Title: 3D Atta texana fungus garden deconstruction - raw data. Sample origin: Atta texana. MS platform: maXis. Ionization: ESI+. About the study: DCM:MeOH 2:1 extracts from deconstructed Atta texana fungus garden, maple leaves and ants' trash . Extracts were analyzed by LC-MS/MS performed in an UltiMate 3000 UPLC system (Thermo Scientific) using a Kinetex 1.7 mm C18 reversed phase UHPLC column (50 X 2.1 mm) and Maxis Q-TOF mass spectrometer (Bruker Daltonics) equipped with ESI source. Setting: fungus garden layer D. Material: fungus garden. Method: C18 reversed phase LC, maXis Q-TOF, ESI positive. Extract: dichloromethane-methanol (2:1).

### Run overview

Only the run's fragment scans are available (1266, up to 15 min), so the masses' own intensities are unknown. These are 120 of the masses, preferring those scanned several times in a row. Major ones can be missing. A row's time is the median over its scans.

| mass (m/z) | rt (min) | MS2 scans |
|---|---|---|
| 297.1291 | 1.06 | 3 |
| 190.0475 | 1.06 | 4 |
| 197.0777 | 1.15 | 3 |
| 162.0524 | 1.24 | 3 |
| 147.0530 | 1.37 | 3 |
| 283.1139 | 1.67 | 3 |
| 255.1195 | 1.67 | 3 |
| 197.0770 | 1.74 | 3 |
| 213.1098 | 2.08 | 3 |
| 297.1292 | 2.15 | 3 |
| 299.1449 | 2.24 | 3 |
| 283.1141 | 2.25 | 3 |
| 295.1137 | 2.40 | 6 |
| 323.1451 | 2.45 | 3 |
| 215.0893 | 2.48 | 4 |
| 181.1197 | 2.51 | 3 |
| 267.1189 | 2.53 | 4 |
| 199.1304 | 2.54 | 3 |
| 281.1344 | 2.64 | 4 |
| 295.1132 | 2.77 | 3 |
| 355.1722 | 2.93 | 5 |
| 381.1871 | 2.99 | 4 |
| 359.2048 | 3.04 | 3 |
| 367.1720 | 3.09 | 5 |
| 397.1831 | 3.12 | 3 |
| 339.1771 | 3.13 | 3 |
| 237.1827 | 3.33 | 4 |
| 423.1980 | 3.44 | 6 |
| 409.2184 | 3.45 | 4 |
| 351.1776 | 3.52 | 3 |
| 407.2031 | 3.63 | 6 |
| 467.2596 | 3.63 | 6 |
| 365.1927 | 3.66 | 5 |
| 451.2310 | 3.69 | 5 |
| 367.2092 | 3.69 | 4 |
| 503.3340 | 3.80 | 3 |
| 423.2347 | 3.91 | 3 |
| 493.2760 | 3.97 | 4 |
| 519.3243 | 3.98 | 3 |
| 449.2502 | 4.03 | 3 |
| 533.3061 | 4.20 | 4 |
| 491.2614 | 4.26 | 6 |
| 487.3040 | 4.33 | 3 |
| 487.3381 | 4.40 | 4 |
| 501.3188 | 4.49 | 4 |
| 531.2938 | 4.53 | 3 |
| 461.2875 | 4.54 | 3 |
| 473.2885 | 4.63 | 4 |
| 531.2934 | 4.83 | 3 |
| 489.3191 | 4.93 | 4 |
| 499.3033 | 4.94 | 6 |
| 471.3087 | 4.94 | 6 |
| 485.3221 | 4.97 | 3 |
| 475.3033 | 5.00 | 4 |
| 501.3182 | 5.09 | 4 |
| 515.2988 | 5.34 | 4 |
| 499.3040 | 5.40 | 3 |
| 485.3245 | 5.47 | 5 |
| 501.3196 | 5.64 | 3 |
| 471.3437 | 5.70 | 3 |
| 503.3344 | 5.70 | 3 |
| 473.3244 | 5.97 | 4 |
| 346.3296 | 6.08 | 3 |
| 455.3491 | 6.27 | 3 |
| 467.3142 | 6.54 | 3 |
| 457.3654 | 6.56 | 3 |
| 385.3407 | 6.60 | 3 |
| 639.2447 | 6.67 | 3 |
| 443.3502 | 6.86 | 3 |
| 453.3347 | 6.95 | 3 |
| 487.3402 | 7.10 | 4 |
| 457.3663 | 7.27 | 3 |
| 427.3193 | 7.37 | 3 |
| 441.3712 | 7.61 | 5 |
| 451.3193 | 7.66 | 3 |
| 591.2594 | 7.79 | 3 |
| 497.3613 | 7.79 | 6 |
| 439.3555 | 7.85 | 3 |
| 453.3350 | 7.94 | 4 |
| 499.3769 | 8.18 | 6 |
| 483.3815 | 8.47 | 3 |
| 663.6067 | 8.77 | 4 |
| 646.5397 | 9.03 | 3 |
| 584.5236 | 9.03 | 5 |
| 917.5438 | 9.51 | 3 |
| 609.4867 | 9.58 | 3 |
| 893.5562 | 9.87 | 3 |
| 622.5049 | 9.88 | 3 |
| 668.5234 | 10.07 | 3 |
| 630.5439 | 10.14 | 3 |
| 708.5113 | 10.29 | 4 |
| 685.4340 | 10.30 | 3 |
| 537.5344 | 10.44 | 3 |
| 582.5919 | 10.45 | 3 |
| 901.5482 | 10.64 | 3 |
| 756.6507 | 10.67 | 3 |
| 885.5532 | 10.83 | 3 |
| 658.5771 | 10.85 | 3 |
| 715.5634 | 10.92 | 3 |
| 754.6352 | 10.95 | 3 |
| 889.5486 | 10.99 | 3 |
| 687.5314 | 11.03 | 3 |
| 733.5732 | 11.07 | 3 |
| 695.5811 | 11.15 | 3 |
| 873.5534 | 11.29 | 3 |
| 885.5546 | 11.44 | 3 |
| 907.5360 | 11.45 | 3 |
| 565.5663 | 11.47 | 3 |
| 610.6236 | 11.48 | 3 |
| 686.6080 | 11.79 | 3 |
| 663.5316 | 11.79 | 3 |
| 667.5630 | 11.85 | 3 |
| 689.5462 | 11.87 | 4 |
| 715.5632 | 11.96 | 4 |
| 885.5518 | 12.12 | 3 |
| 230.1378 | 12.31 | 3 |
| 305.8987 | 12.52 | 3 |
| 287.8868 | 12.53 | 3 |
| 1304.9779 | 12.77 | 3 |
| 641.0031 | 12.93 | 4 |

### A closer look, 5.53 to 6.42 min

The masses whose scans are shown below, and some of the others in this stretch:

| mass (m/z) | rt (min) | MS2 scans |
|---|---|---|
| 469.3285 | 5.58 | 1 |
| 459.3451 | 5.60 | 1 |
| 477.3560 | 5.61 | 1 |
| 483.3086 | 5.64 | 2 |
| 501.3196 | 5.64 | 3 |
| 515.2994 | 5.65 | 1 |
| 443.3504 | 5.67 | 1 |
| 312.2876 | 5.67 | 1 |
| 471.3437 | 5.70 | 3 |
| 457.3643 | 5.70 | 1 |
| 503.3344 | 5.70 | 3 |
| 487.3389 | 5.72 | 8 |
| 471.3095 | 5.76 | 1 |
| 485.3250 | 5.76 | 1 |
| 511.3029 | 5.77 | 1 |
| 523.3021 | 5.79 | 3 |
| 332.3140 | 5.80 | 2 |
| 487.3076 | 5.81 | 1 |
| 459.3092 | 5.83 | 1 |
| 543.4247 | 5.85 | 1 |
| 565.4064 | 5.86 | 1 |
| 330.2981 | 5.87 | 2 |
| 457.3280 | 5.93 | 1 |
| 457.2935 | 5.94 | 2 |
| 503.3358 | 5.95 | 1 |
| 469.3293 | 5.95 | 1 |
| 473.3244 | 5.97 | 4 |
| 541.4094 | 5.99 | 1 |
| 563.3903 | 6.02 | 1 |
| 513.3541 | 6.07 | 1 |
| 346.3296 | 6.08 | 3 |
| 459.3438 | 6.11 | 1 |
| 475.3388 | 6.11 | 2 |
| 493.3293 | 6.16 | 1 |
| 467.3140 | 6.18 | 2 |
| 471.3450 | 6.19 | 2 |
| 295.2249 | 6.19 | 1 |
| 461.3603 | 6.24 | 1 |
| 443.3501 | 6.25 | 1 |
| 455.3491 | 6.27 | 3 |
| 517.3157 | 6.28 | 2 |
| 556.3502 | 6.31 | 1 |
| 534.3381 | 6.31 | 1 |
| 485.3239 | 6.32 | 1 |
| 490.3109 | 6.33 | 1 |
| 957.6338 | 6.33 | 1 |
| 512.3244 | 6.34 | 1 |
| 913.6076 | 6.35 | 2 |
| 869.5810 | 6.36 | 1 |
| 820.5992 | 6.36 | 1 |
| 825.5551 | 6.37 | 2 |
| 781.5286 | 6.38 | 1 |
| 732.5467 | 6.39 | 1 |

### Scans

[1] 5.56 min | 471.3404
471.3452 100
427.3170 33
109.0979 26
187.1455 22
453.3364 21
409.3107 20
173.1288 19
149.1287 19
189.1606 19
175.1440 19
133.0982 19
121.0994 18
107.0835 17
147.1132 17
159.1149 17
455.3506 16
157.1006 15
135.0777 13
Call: Small ions: 157.1006 C12H13+. No confident formula. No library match.

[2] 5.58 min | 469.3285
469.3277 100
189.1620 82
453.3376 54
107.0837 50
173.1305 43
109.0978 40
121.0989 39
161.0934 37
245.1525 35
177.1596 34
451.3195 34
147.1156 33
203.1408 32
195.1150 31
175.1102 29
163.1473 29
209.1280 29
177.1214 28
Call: Losses from the precursor: H2O to 451.3195. Small ions: 163.1473 C12H19+. No confident formula. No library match.

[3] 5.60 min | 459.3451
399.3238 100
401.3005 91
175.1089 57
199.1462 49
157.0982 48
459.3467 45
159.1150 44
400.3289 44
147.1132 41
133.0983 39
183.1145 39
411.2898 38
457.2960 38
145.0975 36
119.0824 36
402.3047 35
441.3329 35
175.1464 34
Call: Ion formula C29H47O4+; adduct and structure open. A better scan would help confirm this. Much of the strong signal is not assigned to this ion.

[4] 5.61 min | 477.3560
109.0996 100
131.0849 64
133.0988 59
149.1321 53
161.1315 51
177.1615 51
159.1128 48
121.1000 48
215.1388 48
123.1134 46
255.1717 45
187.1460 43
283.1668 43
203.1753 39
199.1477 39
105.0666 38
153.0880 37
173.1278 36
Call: Best ion formula, uncertain: C29H49O5+. Much of the strong signal is not assigned to this ion.

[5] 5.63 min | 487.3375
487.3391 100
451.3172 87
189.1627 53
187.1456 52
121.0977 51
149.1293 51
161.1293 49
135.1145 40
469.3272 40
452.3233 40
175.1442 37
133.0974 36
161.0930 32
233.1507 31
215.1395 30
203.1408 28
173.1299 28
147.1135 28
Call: Losses from the precursor: H2O to 469.3272, 2 H2O to 451.3172. Ranked ion formulas (unconfirmed): C28H48NaO5+, score 0.08. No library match.

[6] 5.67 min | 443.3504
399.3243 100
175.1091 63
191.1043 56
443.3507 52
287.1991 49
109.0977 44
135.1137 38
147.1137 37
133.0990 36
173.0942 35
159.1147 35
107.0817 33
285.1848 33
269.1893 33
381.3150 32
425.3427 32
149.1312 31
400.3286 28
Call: Best ion formula, uncertain: C29H47O3+. This ion alone may not settle the call. Much of the strong signal is not assigned to this ion.

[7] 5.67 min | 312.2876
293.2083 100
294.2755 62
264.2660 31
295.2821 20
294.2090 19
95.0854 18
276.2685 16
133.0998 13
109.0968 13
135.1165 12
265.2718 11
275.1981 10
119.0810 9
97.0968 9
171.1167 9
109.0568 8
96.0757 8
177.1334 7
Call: Ion formula C19H38NO2+; adduct and structure open. Much of the strong signal is not assigned to this ion.

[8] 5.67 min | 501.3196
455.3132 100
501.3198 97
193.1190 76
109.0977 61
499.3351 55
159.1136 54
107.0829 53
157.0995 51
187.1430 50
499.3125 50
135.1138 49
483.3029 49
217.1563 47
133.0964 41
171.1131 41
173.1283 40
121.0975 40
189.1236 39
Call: Best ion formula, uncertain: C30H45O6+. Much of the strong signal is not assigned to this ion.

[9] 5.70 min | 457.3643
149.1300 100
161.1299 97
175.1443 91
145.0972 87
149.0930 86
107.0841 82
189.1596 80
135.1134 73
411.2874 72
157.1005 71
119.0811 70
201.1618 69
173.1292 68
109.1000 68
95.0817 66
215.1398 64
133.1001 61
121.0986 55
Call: Best ion formula, uncertain: C28H50NaO3+. Estimated probability 0.58.
Fragment ions: 215.1398 C13H20NaO+; 157.1005 C12H13+; 149.0930 C8H14NaO+

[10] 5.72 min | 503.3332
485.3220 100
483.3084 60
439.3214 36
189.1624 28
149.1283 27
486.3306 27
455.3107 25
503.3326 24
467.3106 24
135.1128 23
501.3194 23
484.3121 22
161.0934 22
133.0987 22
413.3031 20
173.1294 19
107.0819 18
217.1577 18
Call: Best ion formula, uncertain: C28H48NaO6+. Estimated probability 0.84.
Fragment ions: 503.3326 C28H48NaO6+ (precursor); 486.3306 C28H47NaO5+•; 485.3220 C28H46NaO5+ (H2O lost); 455.3107 C27H44NaO4+ (CH4O2 lost); 217.1577 C15H21O+; 161.0934 C9H14NaO+

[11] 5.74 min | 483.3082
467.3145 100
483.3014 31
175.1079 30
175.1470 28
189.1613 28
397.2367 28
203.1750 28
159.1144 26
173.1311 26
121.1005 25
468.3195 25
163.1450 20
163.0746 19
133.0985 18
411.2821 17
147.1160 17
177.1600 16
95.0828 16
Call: Best ion formula, uncertain: C30H43O5+. Possibly formed in the source. Much of the strong signal is not assigned to this ion.

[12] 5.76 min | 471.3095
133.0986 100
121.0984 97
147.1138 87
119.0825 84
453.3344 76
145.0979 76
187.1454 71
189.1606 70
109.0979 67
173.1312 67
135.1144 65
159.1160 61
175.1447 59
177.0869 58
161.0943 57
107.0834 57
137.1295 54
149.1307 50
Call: Ion formula C29H43O5+; adduct and structure open. A better scan would help confirm this. Much of the strong signal is not assigned to this ion.

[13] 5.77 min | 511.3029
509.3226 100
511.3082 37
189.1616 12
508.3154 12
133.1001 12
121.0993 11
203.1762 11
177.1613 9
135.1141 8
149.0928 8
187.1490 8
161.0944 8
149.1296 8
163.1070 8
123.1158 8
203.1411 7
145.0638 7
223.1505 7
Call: Best ion formula, uncertain: C29H44NaO6+.

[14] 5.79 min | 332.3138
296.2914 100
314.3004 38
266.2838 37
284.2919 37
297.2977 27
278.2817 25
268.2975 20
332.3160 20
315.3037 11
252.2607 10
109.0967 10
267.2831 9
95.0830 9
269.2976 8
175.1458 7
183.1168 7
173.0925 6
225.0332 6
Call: Ion formula C19H42NO3+; adduct and structure open. A better scan would help confirm this.

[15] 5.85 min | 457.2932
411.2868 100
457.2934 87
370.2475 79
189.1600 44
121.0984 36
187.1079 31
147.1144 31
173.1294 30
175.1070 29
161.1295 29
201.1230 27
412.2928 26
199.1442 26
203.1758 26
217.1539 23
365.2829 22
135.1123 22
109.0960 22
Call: Ion formula C28H41O5+; adduct and structure open. A better scan would help confirm this. Much of the strong signal is not assigned to this ion.

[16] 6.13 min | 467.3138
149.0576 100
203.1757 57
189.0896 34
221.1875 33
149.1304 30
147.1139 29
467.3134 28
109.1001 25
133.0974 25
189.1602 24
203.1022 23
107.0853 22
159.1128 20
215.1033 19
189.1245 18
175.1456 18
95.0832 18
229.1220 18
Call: Best ion formula, uncertain: C30H43O4+. A better scan would help confirm this. Much of the strong signal is not assigned to this ion.

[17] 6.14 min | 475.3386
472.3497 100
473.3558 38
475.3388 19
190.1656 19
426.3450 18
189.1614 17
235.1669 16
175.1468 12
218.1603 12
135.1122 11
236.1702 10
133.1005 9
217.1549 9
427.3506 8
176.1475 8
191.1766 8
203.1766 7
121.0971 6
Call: Best ion formula, uncertain: C29H47O5+. A better scan would help confirm this. Much of the strong signal is not assigned to this ion.

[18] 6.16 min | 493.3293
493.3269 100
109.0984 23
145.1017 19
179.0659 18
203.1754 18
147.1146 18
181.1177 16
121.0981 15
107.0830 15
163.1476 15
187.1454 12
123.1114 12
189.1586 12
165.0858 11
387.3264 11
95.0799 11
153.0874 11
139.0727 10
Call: Best ion formula, uncertain: C30H46NaO4+. Estimated probability 0.58.
Fragment ions: 493.3269 C30H46NaO4+ (precursor); 387.3264 C26H43O2+ (C4H3NaO2 lost); 163.1476 C12H19+; 139.0727 C6H12NaO2+

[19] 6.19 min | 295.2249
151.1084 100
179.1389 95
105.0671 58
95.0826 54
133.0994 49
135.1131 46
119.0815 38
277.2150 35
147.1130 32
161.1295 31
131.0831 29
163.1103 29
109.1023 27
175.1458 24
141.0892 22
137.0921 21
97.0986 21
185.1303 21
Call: Best ion formula, uncertain: C18H31O3+. A better scan would help confirm this. Much of the strong signal is not assigned to this ion.

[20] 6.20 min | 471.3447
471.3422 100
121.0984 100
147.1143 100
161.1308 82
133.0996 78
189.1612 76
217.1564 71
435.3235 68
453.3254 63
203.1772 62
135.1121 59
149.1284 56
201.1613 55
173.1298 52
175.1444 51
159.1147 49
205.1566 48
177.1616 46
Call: Losses from the precursor: 2 H2O to 435.3235. Small ions: 149.1284 C6H17N2O2+, 135.1121 C5H15N2O2+. No confident formula. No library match.

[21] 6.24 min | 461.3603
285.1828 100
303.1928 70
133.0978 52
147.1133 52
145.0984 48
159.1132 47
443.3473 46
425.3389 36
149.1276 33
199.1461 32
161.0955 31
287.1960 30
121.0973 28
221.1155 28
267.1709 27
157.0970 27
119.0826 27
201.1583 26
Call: Ion formula C29H49O4+; adduct and structure open. A better scan would help confirm this. Much of the strong signal is not assigned to this ion.

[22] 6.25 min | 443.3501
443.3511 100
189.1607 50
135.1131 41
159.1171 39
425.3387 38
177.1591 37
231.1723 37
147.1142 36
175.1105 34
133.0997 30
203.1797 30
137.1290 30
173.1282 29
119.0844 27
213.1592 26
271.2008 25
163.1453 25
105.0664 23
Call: Ion formula C29H47O3+; adduct and structure open. A better scan would help confirm this. Much of the strong signal is not assigned to this ion.

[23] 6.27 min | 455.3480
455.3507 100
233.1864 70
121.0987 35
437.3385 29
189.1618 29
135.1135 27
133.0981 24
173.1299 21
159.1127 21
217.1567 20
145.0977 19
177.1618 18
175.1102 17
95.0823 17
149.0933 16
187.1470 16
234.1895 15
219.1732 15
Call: Best ion formula, uncertain: C30H47O3+. Much of the strong signal is not assigned to this ion.

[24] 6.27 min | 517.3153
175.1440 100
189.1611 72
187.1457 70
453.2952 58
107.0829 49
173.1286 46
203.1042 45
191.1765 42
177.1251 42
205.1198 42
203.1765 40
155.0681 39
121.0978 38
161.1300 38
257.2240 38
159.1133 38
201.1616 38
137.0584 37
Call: Best ion formula, uncertain: C30H45O7+. A better scan would help confirm this. Much of the strong signal is not assigned to this ion.

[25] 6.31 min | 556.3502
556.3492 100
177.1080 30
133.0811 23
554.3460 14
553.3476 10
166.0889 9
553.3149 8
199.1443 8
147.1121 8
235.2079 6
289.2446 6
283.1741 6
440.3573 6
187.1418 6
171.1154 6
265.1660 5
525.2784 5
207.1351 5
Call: Small ions: 147.1121 C6H15N2O2+. No confident formula. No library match.

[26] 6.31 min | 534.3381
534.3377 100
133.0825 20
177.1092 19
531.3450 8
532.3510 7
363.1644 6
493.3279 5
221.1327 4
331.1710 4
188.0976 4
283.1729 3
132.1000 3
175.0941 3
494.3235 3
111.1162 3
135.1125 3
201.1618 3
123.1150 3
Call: Small ions: 135.1125 C5H15N2O2+, 111.1162 C8H15+. No confident formula. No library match.

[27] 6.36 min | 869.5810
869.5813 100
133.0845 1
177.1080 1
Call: Best ion formula, uncertain: C42H86NaO16+. This ion alone may not settle the call.

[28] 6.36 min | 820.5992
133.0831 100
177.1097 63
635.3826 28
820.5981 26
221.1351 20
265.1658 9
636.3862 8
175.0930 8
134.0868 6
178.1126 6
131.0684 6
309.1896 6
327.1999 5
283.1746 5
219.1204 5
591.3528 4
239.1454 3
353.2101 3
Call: Ion C40H86NO15+, likely [M+NH4]+ of C40H82O15; structure open. Much of the strong signal is not assigned to this ion.

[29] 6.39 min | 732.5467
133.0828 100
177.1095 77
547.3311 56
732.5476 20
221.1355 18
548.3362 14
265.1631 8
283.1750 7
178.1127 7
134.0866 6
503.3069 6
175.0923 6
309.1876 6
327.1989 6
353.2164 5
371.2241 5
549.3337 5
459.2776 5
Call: Best ion formula, uncertain: C36H78NO13+. A better scan would help confirm this. Much of the strong signal is not assigned to this ion.

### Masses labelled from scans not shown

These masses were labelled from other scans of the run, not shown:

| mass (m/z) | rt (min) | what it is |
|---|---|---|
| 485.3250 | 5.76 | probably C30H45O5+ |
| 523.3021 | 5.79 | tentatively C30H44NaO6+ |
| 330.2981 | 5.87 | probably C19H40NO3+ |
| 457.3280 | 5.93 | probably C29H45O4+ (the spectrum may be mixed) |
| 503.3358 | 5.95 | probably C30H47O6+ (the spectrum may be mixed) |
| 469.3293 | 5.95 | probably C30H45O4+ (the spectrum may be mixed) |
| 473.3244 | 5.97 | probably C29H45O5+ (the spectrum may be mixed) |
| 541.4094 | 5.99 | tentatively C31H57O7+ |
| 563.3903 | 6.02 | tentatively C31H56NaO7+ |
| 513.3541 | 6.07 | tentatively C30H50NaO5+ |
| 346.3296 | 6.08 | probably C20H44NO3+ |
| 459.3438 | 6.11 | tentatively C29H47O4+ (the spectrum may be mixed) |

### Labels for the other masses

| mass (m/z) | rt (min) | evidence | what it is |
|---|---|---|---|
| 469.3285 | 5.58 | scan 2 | unassigned |
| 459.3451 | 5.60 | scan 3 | probably C29H47O4+ (the spectrum may be mixed) |
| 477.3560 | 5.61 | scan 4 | tentatively C29H49O5+ (the spectrum may be mixed) |
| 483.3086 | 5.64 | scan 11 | tentatively C30H43O5+ (the spectrum may be mixed) |
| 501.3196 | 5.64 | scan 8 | tentatively C30H45O6+ (the spectrum may be mixed) |
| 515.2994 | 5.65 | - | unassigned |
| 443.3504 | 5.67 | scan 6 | tentatively C29H47O3+ (the spectrum may be mixed) |
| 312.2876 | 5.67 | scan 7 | probably C19H38NO2+ (the spectrum may be mixed) |
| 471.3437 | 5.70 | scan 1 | unassigned |
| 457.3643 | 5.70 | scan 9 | tentatively C28H50NaO3+ |
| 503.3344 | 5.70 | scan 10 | tentatively C28H48NaO6+ |
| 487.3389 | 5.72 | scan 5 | unassigned |
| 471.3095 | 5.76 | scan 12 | probably C29H43O5+ (the spectrum may be mixed) |
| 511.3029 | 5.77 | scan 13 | tentatively C29H44NaO6+ |
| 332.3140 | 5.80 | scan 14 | probably C19H42NO3+ |
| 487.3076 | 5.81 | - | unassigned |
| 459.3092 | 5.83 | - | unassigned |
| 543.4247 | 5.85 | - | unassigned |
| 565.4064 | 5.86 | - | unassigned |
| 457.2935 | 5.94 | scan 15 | probably C28H41O5+ (the spectrum may be mixed) |
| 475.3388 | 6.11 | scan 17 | tentatively C29H47O5+ (the spectrum may be mixed) |
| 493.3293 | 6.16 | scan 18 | tentatively C30H46NaO4+ |
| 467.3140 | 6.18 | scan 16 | tentatively C30H43O4+ (the spectrum may be mixed) |
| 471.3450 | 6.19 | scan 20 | unassigned |
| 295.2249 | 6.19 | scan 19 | tentatively C18H31O3+ (the spectrum may be mixed) |
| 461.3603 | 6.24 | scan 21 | probably C29H49O4+ (the spectrum may be mixed) |
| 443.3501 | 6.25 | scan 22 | probably C29H47O3+ (the spectrum may be mixed) |
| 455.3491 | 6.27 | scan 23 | tentatively C30H47O3+ (the spectrum may be mixed) |
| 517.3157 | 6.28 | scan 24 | tentatively C30H45O7+ (the spectrum may be mixed) |
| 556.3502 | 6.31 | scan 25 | unassigned |
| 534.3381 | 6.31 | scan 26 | unassigned |
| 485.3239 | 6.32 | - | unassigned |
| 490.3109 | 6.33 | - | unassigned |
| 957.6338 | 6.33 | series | probably an ethoxylated polymer, in a series with steps of C2H4O |
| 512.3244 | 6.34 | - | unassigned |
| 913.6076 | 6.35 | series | probably an ethoxylated polymer, in a series with steps of C2H4O |
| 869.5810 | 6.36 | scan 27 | tentatively C42H86NaO16+, in a PEG-type series, so probably a contaminant |
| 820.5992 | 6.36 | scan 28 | probably C40H82O15 [M+NH4]+ (the spectrum may be mixed) |
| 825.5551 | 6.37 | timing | probably [M+Na]+ of the molecule that gives 820.5992 (C40H82O15) |
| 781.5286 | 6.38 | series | probably an ethoxylated polymer, in a series with steps of C2H4O |
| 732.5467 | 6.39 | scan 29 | tentatively C36H78NO13+ (the spectrum may be mixed) |

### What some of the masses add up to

- At 6.36 min, 2 masses probably come from one molecule, C40H82O15: 820.5992 [M+NH4]+ and 825.5551 [M+Na]+.